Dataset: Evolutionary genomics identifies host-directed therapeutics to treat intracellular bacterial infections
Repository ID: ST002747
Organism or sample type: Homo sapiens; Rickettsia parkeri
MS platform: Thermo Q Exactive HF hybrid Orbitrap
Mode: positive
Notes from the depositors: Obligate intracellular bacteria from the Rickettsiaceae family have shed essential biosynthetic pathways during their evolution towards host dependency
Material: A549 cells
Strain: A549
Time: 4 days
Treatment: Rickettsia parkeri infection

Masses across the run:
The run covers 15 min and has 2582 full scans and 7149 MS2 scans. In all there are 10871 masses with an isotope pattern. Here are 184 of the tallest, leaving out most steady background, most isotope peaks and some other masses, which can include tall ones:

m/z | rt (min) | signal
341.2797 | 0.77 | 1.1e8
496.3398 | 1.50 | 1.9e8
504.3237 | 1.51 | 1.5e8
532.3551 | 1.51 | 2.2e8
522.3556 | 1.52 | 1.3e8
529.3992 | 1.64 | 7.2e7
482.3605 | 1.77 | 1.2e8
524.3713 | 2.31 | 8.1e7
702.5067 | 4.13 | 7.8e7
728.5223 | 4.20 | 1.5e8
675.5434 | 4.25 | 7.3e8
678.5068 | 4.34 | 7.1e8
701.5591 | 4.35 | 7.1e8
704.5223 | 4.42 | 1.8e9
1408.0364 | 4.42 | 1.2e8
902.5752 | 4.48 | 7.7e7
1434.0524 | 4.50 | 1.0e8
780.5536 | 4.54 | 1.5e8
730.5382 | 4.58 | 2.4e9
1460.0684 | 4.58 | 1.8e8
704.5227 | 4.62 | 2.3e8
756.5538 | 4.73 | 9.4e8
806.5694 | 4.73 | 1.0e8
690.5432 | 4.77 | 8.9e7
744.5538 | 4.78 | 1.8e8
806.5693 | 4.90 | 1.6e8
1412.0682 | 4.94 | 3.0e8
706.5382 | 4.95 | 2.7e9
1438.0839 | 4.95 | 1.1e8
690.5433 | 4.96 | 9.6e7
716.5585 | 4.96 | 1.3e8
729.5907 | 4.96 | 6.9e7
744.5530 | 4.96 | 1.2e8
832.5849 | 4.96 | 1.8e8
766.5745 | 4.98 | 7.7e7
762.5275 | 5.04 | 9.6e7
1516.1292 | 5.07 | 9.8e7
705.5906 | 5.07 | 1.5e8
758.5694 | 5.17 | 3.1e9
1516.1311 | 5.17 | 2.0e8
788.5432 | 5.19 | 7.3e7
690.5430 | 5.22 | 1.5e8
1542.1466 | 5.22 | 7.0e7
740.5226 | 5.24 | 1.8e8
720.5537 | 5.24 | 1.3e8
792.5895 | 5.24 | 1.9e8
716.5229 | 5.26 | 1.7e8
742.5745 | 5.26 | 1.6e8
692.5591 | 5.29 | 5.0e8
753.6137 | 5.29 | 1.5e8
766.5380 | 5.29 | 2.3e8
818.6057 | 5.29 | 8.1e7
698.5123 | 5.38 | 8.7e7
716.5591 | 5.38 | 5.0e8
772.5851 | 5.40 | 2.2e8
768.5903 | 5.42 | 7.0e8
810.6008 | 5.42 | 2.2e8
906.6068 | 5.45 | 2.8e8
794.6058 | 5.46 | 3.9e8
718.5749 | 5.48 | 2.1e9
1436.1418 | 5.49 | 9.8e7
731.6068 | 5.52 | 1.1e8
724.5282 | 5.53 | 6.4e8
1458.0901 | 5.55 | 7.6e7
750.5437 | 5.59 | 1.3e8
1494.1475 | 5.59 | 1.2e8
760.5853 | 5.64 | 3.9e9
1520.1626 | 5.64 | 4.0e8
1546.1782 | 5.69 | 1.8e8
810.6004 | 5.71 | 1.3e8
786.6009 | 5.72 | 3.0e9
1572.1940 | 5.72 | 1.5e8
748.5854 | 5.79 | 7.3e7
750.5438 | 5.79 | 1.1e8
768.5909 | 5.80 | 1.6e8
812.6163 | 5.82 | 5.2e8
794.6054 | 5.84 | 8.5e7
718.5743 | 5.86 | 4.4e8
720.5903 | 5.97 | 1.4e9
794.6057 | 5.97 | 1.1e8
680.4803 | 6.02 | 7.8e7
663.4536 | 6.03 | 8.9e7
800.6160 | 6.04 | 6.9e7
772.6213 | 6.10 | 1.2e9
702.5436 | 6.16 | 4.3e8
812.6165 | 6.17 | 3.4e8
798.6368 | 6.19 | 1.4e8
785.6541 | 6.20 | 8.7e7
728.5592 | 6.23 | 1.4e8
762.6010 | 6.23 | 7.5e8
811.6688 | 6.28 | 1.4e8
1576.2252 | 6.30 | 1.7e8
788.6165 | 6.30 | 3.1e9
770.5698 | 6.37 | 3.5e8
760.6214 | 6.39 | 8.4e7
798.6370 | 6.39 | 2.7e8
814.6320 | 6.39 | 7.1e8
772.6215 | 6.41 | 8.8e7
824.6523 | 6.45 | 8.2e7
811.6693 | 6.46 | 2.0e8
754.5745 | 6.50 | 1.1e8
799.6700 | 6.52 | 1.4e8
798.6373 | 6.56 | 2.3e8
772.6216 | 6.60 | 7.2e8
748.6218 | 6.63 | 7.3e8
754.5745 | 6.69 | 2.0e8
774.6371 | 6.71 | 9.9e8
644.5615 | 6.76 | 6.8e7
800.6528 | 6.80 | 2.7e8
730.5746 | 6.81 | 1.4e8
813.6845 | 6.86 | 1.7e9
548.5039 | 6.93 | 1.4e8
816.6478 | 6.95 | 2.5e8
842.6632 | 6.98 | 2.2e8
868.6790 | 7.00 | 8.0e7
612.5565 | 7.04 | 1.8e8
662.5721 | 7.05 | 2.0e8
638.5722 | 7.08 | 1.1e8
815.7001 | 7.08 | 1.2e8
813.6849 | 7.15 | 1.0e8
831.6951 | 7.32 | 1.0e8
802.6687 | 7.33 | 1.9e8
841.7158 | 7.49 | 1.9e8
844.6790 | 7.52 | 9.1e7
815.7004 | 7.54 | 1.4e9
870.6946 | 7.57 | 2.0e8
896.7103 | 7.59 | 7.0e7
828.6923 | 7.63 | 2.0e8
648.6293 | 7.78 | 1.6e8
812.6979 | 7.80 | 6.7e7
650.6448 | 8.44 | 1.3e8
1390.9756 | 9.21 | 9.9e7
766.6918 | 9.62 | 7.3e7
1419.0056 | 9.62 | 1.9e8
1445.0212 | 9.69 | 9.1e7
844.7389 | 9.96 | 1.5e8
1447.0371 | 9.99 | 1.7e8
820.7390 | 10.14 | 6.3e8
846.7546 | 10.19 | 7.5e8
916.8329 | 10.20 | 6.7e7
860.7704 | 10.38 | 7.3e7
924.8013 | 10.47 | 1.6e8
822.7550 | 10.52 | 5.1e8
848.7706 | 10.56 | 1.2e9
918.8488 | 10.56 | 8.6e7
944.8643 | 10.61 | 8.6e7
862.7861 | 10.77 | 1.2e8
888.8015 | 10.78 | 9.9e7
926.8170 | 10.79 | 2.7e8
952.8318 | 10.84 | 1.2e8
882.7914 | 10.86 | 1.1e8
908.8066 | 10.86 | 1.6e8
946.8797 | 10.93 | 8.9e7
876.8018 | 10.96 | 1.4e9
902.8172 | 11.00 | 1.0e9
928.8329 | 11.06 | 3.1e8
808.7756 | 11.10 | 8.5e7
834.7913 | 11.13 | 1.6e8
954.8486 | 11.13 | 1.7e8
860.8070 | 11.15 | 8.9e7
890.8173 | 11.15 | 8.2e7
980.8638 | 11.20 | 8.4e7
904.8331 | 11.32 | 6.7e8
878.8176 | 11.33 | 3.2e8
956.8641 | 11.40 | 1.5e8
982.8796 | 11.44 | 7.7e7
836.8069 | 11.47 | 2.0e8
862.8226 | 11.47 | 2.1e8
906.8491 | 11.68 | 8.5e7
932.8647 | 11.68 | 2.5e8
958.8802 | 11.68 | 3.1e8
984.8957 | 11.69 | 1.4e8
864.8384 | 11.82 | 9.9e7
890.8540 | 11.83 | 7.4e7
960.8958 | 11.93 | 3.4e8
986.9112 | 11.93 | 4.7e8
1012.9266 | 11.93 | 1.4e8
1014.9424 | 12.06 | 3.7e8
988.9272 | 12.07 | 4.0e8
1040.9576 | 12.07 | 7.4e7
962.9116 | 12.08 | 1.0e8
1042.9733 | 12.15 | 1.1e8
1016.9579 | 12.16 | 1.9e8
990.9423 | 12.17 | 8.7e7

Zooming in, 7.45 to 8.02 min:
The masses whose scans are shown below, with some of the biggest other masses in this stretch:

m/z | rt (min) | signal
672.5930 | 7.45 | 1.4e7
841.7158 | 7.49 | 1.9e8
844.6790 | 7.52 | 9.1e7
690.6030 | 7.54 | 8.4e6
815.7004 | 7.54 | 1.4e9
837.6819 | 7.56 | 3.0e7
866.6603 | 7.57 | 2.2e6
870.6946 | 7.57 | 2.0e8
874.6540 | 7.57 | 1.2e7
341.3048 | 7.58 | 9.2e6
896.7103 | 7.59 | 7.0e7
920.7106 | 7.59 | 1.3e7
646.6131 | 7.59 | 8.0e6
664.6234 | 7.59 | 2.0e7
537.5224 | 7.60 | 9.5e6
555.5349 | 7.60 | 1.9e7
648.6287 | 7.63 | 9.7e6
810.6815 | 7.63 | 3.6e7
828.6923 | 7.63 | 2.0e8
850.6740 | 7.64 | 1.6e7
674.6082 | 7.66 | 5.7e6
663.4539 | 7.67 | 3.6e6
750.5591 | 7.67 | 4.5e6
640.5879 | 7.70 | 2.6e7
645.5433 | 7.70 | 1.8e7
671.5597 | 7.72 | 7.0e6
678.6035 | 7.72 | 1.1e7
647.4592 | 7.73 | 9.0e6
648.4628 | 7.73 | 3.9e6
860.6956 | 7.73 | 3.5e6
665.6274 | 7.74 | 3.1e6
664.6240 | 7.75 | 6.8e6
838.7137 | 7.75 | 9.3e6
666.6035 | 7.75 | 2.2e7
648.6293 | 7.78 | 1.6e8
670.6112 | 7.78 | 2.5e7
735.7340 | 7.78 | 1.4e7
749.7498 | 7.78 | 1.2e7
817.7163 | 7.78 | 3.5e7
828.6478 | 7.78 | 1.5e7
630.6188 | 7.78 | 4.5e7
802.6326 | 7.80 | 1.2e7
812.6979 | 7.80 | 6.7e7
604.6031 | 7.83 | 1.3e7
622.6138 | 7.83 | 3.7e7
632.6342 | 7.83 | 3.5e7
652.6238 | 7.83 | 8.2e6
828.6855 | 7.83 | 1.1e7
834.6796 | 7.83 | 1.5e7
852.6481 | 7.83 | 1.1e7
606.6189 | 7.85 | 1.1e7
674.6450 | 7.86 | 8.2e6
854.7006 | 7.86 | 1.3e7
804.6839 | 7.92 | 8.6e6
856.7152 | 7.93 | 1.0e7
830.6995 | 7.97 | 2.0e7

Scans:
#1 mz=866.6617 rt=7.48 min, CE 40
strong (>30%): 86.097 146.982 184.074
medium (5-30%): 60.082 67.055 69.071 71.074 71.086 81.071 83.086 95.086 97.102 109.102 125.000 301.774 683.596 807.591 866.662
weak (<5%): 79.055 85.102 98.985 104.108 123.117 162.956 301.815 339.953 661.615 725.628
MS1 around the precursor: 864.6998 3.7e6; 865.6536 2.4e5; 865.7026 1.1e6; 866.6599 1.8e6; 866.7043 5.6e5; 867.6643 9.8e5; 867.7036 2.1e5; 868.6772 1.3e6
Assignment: Tentative composition C48H94NNaO8P+. This ion alone may not settle the call. Confidence 0.82.
Peaks:
  60.082 = C3H10N+
  67.055 = C5H7+
  69.071 = C5H9+
  71.086 = C5H11+
  81.071 = C6H9+
  83.086 = C6H11+
  85.102 = C6H13+
  86.097 = C5H12N+
  95.086 = C7H11+
  97.102 = C7H13+
  109.102 = C8H13+
  146.982 = C2H5NaO4P+
  661.615 = C41H82NaO4+
  807.591 = C45H85NaO8P+
  866.662 = C48H94NNaO8P+ (precursor)

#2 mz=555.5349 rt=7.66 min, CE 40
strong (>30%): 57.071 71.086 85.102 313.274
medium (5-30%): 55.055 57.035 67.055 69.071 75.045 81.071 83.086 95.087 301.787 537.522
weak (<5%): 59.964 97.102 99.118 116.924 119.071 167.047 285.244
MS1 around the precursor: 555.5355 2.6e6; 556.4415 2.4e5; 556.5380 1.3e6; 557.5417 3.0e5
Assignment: The ion is C35H71O4+. Confidence 1.00.
Peaks:
  55.055 = C4H7+
  57.035 = C3H5O+
  57.071 = C4H9+
  67.055 = C5H7+
  69.071 = C5H9+
  71.086 = C5H11+
  75.045 = C3H7O2+
  81.071 = C6H9+
  83.086 = C6H11+
  85.102 = C6H13+
  95.087 = C7H11+
  97.102 = C7H13+
  285.244 = C17H33O3+

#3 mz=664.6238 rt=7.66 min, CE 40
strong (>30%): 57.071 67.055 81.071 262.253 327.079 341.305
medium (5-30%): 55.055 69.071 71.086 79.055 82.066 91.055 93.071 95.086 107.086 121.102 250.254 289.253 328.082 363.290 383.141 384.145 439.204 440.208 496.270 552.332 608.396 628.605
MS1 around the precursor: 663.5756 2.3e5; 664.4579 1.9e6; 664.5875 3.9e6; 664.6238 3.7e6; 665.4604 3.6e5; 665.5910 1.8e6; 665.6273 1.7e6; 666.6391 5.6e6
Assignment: The ion is C42H82NO4+. The spectrum may be mixed.

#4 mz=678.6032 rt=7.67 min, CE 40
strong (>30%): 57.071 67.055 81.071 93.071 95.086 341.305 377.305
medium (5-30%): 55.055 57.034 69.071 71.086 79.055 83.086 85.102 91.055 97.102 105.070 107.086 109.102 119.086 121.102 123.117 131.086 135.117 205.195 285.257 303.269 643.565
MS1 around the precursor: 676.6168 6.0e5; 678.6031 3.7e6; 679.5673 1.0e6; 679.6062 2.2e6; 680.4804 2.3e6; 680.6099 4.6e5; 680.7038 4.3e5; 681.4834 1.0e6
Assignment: The ion is C42H80NO5+. Confidence 0.92.
Peaks:
  55.055 = C4H7+
  57.034 = C3H5O+
  57.071 = C4H9+
  67.055 = C5H7+
  69.071 = C5H9+
  71.086 = C5H11+
  79.055 = C6H7+
  81.071 = C6H9+
  83.086 = C6H11+
  85.102 = C6H13+
  91.055 = C7H7+
  93.071 = C7H9+
  95.086 = C7H11+
  97.102 = C7H13+
  105.070 = C8H9+
  107.086 = C8H11+
  109.102 = C8H13+
  119.086 = C9H11+
  121.102 = C9H13+
  123.117 = C9H15+
  131.086 = C10H11+
  135.117 = C10H15+

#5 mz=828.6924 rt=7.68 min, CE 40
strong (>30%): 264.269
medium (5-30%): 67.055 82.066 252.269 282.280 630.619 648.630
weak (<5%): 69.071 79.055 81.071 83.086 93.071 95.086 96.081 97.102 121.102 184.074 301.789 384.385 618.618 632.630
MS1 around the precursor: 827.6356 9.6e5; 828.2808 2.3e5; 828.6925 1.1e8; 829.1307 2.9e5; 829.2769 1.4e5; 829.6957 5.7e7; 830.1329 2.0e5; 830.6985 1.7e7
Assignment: The ion is C48H94NO9+.

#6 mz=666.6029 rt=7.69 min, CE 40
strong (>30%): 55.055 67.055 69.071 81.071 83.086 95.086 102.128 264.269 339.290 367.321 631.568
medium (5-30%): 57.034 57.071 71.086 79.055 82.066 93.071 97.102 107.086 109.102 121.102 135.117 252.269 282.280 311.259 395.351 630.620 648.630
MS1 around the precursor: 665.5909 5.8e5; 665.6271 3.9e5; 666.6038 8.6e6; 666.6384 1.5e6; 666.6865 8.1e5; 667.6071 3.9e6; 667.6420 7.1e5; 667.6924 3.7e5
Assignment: The ion is C41H80NO5+. Confidence 0.97.
Peaks:
  55.055 = C4H7+
  57.034 = C3H5O+
  57.071 = C4H9+
  67.055 = C5H7+
  69.071 = C5H9+
  71.086 = C5H11+
  79.055 = C6H7+
  81.071 = C6H9+
  83.086 = C6H11+
  93.071 = C7H9+
  95.086 = C7H11+
  97.102 = C7H13+
  107.086 = C8H11+
  109.102 = C8H13+
  121.102 = C9H13+
  135.117 = C10H15+
  282.280 = C18H36NO+

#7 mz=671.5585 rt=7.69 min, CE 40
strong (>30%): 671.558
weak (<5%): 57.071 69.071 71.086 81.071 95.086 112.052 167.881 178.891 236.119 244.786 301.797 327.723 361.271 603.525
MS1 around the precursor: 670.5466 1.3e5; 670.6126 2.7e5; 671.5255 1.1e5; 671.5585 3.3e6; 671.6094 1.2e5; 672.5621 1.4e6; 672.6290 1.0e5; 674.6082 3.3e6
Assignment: Low-mass fragments fit 95.086 C7H11+, 81.071 C6H9+, 71.086 C5H11+, 69.071 C5H9+, 57.071 C4H9+.

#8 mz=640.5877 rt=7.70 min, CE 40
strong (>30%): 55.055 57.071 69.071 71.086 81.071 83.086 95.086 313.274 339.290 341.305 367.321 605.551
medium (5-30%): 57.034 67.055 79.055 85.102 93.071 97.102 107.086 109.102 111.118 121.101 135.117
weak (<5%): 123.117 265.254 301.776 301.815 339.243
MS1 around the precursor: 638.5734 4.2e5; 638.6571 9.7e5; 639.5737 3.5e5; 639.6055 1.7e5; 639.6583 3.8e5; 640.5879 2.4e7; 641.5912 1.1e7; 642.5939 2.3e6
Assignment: DG 36:1, C39H74O5, [M+NH4]+; diacylglycerol by its class-specific fragments. Only the total of carbons and double bonds is known.
Peaks:
  55.055 = C4H7+
  57.034 = C3H5O+
  57.071 = C4H9+
  67.055 = C5H7+
  69.071 = C5H9+
  71.086 = C5H11+
  79.055 = C6H7+
  81.071 = C6H9+
  83.086 = C6H11+
  85.102 = C6H13+
  93.071 = C7H9+
  95.086 = C7H11+
  97.102 = C7H13+
  107.086 = C8H11+
  109.102 = C8H13+
  111.118 = C8H15+
  121.101 = C9H13+
  123.117 = C9H15+
  135.117 = C10H15+

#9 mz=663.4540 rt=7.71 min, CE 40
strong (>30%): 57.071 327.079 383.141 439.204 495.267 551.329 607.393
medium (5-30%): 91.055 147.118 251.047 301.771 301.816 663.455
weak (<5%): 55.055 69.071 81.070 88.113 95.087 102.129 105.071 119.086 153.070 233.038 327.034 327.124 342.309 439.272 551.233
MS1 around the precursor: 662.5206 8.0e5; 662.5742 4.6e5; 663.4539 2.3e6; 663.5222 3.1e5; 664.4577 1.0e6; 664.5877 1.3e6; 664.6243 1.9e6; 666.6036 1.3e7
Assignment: Low-mass fragments fit 147.118 C11H15+, 91.055 C7H7+.

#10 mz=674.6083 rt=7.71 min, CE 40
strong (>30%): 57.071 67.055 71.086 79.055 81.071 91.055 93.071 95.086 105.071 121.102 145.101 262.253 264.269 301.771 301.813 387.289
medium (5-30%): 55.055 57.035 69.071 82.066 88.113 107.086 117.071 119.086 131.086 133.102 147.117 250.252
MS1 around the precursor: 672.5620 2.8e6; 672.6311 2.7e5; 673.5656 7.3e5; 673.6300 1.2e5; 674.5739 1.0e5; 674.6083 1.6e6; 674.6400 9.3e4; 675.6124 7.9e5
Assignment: Tentative composition C41H81NNaO4+. This ion alone may not settle the call. Confidence 0.55.
Peaks:
  55.055 = C4H7+
  57.035 = C3H5O+
  57.071 = C4H9+
  67.055 = C5H7+
  69.071 = C5H9+
  71.086 = C5H11+
  79.055 = C6H7+
  81.071 = C6H9+
  82.066 = C5H8N+
  88.113 = C5H14N+
  91.055 = C7H7+
  93.071 = C7H9+
  95.086 = C7H11+
  105.071 = C8H9+
  107.086 = C8H11+
  117.071 = C9H9+
  119.086 = C9H11+
  121.102 = C9H13+
  131.086 = C10H11+
  133.102 = C10H13+
  145.101 = C11H13+
  147.117 = C11H15+
  250.252 = C15H33NNa+
  262.253 = C16H33NNa+

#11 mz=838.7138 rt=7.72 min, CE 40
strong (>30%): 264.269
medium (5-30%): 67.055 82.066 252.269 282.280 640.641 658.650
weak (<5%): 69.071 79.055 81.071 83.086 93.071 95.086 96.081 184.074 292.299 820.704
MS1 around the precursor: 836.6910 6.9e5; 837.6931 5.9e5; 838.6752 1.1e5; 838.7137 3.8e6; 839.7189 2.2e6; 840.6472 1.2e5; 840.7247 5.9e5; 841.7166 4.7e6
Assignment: Fragments are those of a hexosylceramide. Mass fits HexCer 18:1;O2/26:1, C50H95NO8, as [M+H]+.
Peaks:
  67.055 = C5H7+
  79.055 = C6H7+
  81.071 = C6H9+
  82.066 = C5H8N+
  96.081 = C6H10N+
  252.269 = C17H34N+

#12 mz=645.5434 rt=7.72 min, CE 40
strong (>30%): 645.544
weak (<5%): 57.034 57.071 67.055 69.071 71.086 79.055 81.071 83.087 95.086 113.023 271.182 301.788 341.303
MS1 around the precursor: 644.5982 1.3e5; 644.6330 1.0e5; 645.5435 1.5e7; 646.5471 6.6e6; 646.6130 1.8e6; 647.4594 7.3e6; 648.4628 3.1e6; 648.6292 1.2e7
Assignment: Comes out with scan 8, and the two masses fit one molecule, C39H74O5, as [M+NH4]+ there and [M+Na]+ here. So this ion is probably C39H74NaO5+.
Peaks:
  57.034 = C3H5O+
  57.071 = C4H9+
  67.055 = C5H7+
  69.071 = C5H9+
  71.086 = C5H11+
  79.055 = C6H7+
  81.071 = C6H9+
  83.087 = C6H11+
  95.086 = C7H11+
  113.023 = C3H6NaO3+
  645.544 = C39H74NaO5+ (precursor)

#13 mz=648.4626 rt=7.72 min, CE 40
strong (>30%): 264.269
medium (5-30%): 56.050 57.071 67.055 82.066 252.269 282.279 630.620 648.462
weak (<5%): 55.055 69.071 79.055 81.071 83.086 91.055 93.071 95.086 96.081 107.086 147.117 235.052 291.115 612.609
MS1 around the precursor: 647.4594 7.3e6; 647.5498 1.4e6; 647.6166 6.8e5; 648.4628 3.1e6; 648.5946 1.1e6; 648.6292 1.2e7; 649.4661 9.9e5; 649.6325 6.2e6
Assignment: The ion is C42H64O3P+. The selected precursor is its M+1 isotope peak. The spectrum may be mixed.

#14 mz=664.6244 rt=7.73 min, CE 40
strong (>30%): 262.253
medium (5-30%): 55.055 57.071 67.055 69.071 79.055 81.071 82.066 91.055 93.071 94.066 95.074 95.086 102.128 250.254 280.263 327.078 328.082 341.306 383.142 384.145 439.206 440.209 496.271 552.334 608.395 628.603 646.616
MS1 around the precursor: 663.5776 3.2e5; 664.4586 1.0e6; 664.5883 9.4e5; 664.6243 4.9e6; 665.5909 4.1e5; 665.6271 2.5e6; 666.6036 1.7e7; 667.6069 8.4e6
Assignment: The ion is C42H82NO4+.

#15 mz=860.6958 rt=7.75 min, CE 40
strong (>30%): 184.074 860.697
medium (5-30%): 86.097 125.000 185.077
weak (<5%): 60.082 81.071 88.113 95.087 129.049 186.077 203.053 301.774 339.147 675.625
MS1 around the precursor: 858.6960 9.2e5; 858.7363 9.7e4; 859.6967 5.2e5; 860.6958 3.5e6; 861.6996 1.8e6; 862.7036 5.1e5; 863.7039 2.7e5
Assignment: Elutes with scan 11, and the two masses fit one molecule, C50H95NO8, as [M+H]+ there and [M+Na]+ here. Without that clue: Low-mass fragments fit 95.087 C7H11+, 88.113 C5H14N+, 86.097 C5H12N+, 81.071 C6H9+, 60.082 C3H10N+.

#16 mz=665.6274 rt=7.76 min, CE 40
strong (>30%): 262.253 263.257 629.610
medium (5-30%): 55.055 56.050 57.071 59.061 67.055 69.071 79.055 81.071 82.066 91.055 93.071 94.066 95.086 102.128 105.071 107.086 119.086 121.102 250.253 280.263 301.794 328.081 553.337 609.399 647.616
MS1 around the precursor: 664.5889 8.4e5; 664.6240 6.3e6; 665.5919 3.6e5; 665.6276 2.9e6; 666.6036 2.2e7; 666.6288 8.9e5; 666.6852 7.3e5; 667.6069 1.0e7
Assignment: The ion is C42H82NO4+. The selected precursor is its M+1 isotope peak.

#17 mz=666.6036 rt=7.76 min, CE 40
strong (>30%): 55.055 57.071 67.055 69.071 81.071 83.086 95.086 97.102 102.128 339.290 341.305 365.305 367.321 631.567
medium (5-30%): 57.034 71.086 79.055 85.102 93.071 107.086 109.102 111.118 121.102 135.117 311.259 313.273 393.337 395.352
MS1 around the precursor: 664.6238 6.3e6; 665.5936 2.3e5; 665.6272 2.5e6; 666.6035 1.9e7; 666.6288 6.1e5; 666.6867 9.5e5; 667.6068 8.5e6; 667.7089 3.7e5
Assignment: Tentative composition C41H80NO5+. Confidence 0.89. Likely class: Glycerolipids.
Peaks:
  55.055 = C4H7+
  57.034 = C3H5O+
  57.071 = C4H9+
  67.055 = C5H7+
  69.071 = C5H9+
  71.086 = C5H11+
  79.055 = C6H7+
  81.071 = C6H9+
  83.086 = C6H11+
  85.102 = C6H13+
  93.071 = C7H9+
  95.086 = C7H11+
  97.102 = C7H13+
  107.086 = C8H11+
  109.102 = C8H13+
  111.118 = C8H15+
  121.102 = C9H13+
  135.117 = C10H15+
  311.259 = C19H35O3+

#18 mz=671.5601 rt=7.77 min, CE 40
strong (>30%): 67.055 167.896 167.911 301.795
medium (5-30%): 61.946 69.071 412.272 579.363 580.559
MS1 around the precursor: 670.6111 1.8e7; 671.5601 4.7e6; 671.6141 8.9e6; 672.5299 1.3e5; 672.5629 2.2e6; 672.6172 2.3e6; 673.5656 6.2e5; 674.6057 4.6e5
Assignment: Tentative composition C41H76NaO5+. This ion alone may not settle the call. The spectrum may be mixed.

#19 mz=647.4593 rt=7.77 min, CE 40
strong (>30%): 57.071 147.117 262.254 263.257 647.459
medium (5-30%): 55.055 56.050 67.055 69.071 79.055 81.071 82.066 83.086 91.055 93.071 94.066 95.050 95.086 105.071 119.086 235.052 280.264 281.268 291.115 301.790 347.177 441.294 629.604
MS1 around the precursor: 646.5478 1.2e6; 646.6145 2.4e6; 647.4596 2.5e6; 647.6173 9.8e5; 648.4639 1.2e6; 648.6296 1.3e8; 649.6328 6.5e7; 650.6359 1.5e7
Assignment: Low-mass fragments fit 119.086 C9H11+, 105.071 C8H9+, 95.086 C7H11+, 95.050 C6H7O+, 94.066 C6H8N+, 93.071 C7H9+, 91.055 C7H7+, 83.086 C6H11+, 82.066 C5H8N+, 81.071 C6H9+, 79.055 C6H7+, 69.071 C5H9+, 67.055 C5H7+. Often a marker: 91.055 (benzyl or tropylium); isomers are possible.

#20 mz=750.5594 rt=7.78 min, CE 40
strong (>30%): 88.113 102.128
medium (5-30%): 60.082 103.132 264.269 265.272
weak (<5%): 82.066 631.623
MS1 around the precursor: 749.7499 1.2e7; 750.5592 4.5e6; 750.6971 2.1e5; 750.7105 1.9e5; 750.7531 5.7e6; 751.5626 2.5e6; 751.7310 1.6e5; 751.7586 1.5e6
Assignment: Tentative formulas, best first: C47H77NO4P+ 0.09. Low-mass fragments fit 102.128 C6H16N+, 88.113 C5H14N+, 60.082 C3H10N+. The spectrum may be mixed.

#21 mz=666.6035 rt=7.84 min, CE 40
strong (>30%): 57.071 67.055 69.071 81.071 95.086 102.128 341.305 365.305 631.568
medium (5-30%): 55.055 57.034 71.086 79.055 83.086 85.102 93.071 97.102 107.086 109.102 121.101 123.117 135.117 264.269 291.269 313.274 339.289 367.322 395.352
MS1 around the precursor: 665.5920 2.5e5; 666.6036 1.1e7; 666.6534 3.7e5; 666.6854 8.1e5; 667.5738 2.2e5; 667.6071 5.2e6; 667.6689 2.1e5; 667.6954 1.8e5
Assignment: The ion is C41H80NO5+. Confidence 1.00.
Peaks:
  55.055 = C4H7+
  57.034 = C3H5O+
  57.071 = C4H9+
  67.055 = C5H7+
  69.071 = C5H9+
  71.086 = C5H11+
  79.055 = C6H7+
  81.071 = C6H9+
  83.086 = C6H11+
  85.102 = C6H13+
  93.071 = C7H9+
  95.086 = C7H11+
  97.102 = C7H13+
  107.086 = C8H11+
  109.102 = C8H13+
  121.101 = C9H13+
  123.117 = C9H15+
  264.269 = C18H34N+

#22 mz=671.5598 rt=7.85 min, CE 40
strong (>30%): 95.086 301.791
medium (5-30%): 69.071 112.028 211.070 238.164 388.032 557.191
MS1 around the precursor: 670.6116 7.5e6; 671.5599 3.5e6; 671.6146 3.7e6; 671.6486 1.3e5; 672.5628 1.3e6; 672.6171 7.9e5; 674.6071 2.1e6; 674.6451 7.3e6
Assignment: The ion is C41H76NaO5+. This ion alone may not settle the call. The spectrum may be mixed.

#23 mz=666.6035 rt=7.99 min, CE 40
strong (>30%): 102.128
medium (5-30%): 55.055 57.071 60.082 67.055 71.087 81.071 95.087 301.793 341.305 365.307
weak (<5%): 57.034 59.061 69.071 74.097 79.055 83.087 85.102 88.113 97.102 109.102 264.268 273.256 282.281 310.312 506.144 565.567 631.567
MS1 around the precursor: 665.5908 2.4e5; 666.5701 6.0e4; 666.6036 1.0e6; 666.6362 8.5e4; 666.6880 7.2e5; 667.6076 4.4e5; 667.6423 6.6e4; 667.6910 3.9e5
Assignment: The ion is C41H80NO5+. Confidence 1.00.
Peaks:
  55.055 = C4H7+
  57.071 = C4H9+
  67.055 = C5H7+
  69.071 = C5H9+
  71.087 = C5H11+
  81.071 = C6H9+
  85.102 = C6H13+
  95.087 = C7H11+
  365.307 = C23H41O3+

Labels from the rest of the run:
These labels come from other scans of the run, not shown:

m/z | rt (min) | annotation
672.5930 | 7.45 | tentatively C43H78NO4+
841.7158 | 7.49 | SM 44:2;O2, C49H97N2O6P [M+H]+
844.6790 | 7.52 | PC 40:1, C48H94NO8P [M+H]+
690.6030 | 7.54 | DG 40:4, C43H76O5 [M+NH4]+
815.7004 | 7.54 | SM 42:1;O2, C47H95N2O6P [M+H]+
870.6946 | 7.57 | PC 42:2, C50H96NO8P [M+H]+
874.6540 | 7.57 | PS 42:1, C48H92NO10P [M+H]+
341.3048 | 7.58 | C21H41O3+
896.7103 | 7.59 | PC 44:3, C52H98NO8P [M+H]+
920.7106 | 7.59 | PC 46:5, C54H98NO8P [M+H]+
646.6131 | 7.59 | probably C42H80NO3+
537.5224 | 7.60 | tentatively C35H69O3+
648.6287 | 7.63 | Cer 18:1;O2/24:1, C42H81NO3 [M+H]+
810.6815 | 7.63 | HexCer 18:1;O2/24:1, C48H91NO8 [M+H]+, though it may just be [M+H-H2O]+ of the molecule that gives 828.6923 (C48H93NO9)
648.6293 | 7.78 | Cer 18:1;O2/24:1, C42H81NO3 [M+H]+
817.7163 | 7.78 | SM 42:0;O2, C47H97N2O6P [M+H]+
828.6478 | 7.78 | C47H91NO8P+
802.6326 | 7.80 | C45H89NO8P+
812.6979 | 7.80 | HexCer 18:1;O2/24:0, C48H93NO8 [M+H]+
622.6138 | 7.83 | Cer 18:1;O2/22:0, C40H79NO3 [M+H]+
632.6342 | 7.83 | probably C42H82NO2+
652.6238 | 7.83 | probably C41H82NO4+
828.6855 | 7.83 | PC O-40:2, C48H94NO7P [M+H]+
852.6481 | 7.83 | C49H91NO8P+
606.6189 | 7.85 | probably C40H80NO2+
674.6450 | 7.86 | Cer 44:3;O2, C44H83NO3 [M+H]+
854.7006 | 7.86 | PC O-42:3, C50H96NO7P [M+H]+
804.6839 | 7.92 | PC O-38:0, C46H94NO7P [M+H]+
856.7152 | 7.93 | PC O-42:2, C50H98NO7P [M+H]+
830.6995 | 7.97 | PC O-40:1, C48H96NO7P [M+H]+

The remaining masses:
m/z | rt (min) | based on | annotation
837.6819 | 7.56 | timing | probably [M+Na]+ of the molecule that gives 815.7004 (SM 42:1;O2)
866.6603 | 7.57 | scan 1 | tentatively C48H94NNaO8P+
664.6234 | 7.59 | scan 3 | probably C42H82NO4+ (the spectrum may be mixed)
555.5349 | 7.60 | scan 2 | C35H71O4+
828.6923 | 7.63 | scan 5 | probably C48H94NO9+, which with 850.6740 fits [M+H]+ of C48H93NO9
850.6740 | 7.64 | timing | probably [M+Na]+ of the molecule that gives 828.6923 (C48H93NO9)
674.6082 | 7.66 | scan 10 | tentatively C41H81NNaO4+
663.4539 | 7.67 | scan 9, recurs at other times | not assigned (perhaps background, or a peak's tail)
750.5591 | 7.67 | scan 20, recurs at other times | not assigned (perhaps background, or a peak's tail)
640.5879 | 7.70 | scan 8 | DG 36:1, C39H74O5 [M+NH4]+
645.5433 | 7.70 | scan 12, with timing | probably [M+Na]+ of the molecule that gives 640.5879 (DG 36:1)
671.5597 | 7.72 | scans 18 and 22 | tentatively C41H76NaO5+ (the spectrum may be mixed)
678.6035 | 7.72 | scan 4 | C42H80NO5+
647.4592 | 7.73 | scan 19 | not assigned
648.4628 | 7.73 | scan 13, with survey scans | probably an isotope peak of 647.4592
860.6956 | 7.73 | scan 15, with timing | probably [M+Na]+ of the molecule that gives 838.7137 (HexCer 18:1;O2/26:1)
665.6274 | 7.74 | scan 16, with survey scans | probably an isotope peak of 664.6240
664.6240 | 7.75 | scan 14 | probably C42H82NO4+
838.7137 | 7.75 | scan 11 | HexCer 18:1;O2/26:1, C50H95NO8 [M+H]+
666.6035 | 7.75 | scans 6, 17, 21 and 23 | C41H80NO5+
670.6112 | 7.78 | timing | probably [M+Na]+ of the molecule that gives 648.6293 (Cer 18:1;O2/24:1)
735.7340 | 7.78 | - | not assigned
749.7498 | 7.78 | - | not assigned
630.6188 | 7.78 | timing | probably [M+H-H2O]+ of the molecule that gives 648.6293 (Cer 18:1;O2/24:1)
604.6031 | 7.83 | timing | probably [M+H-H2O]+ of the molecule that gives 622.6138 (Cer 18:1;O2/22:0)
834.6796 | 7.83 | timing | probably [M+Na]+ of the molecule that gives 812.6979 (HexCer 18:1;O2/24:0)

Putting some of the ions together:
- At 7.54 min, 2 masses probably come from one molecule, SM 42:1;O2 (C47H95N2O6P): 815.7004 [M+H]+ and 837.6819 [M+Na]+.
- At 7.63 min, 2 masses probably come from one molecule, C48H93NO9: 828.6923 [M+H]+ and 850.6740 [M+Na]+.
- At 7.70 min, 2 masses probably come from one molecule, DG 36:1 (C39H74O5): 640.5879 [M+NH4]+ and 645.5433 [M+Na]+.
- At 7.75 min, 2 masses probably come from one molecule, HexCer 18:1;O2/26:1 (C50H95NO8): 838.7137 [M+H]+ and 860.6956 [M+Na]+.
- At 7.78 min, 3 masses probably come from one molecule, Cer 18:1;O2/24:1 (C42H81NO3): 648.6293 [M+H]+, 670.6112 [M+Na]+ and 630.6188 [M+H-H2O]+.
- At 7.80 min, 2 masses probably come from one molecule, HexCer 18:1;O2/24:0 (C48H93NO8): 812.6979 [M+H]+ and 834.6796 [M+Na]+.
- At 7.83 min, 2 masses probably come from one molecule, Cer 18:1;O2/22:0 (C40H79NO3): 622.6138 [M+H]+ and 604.6031 [M+H-H2O]+.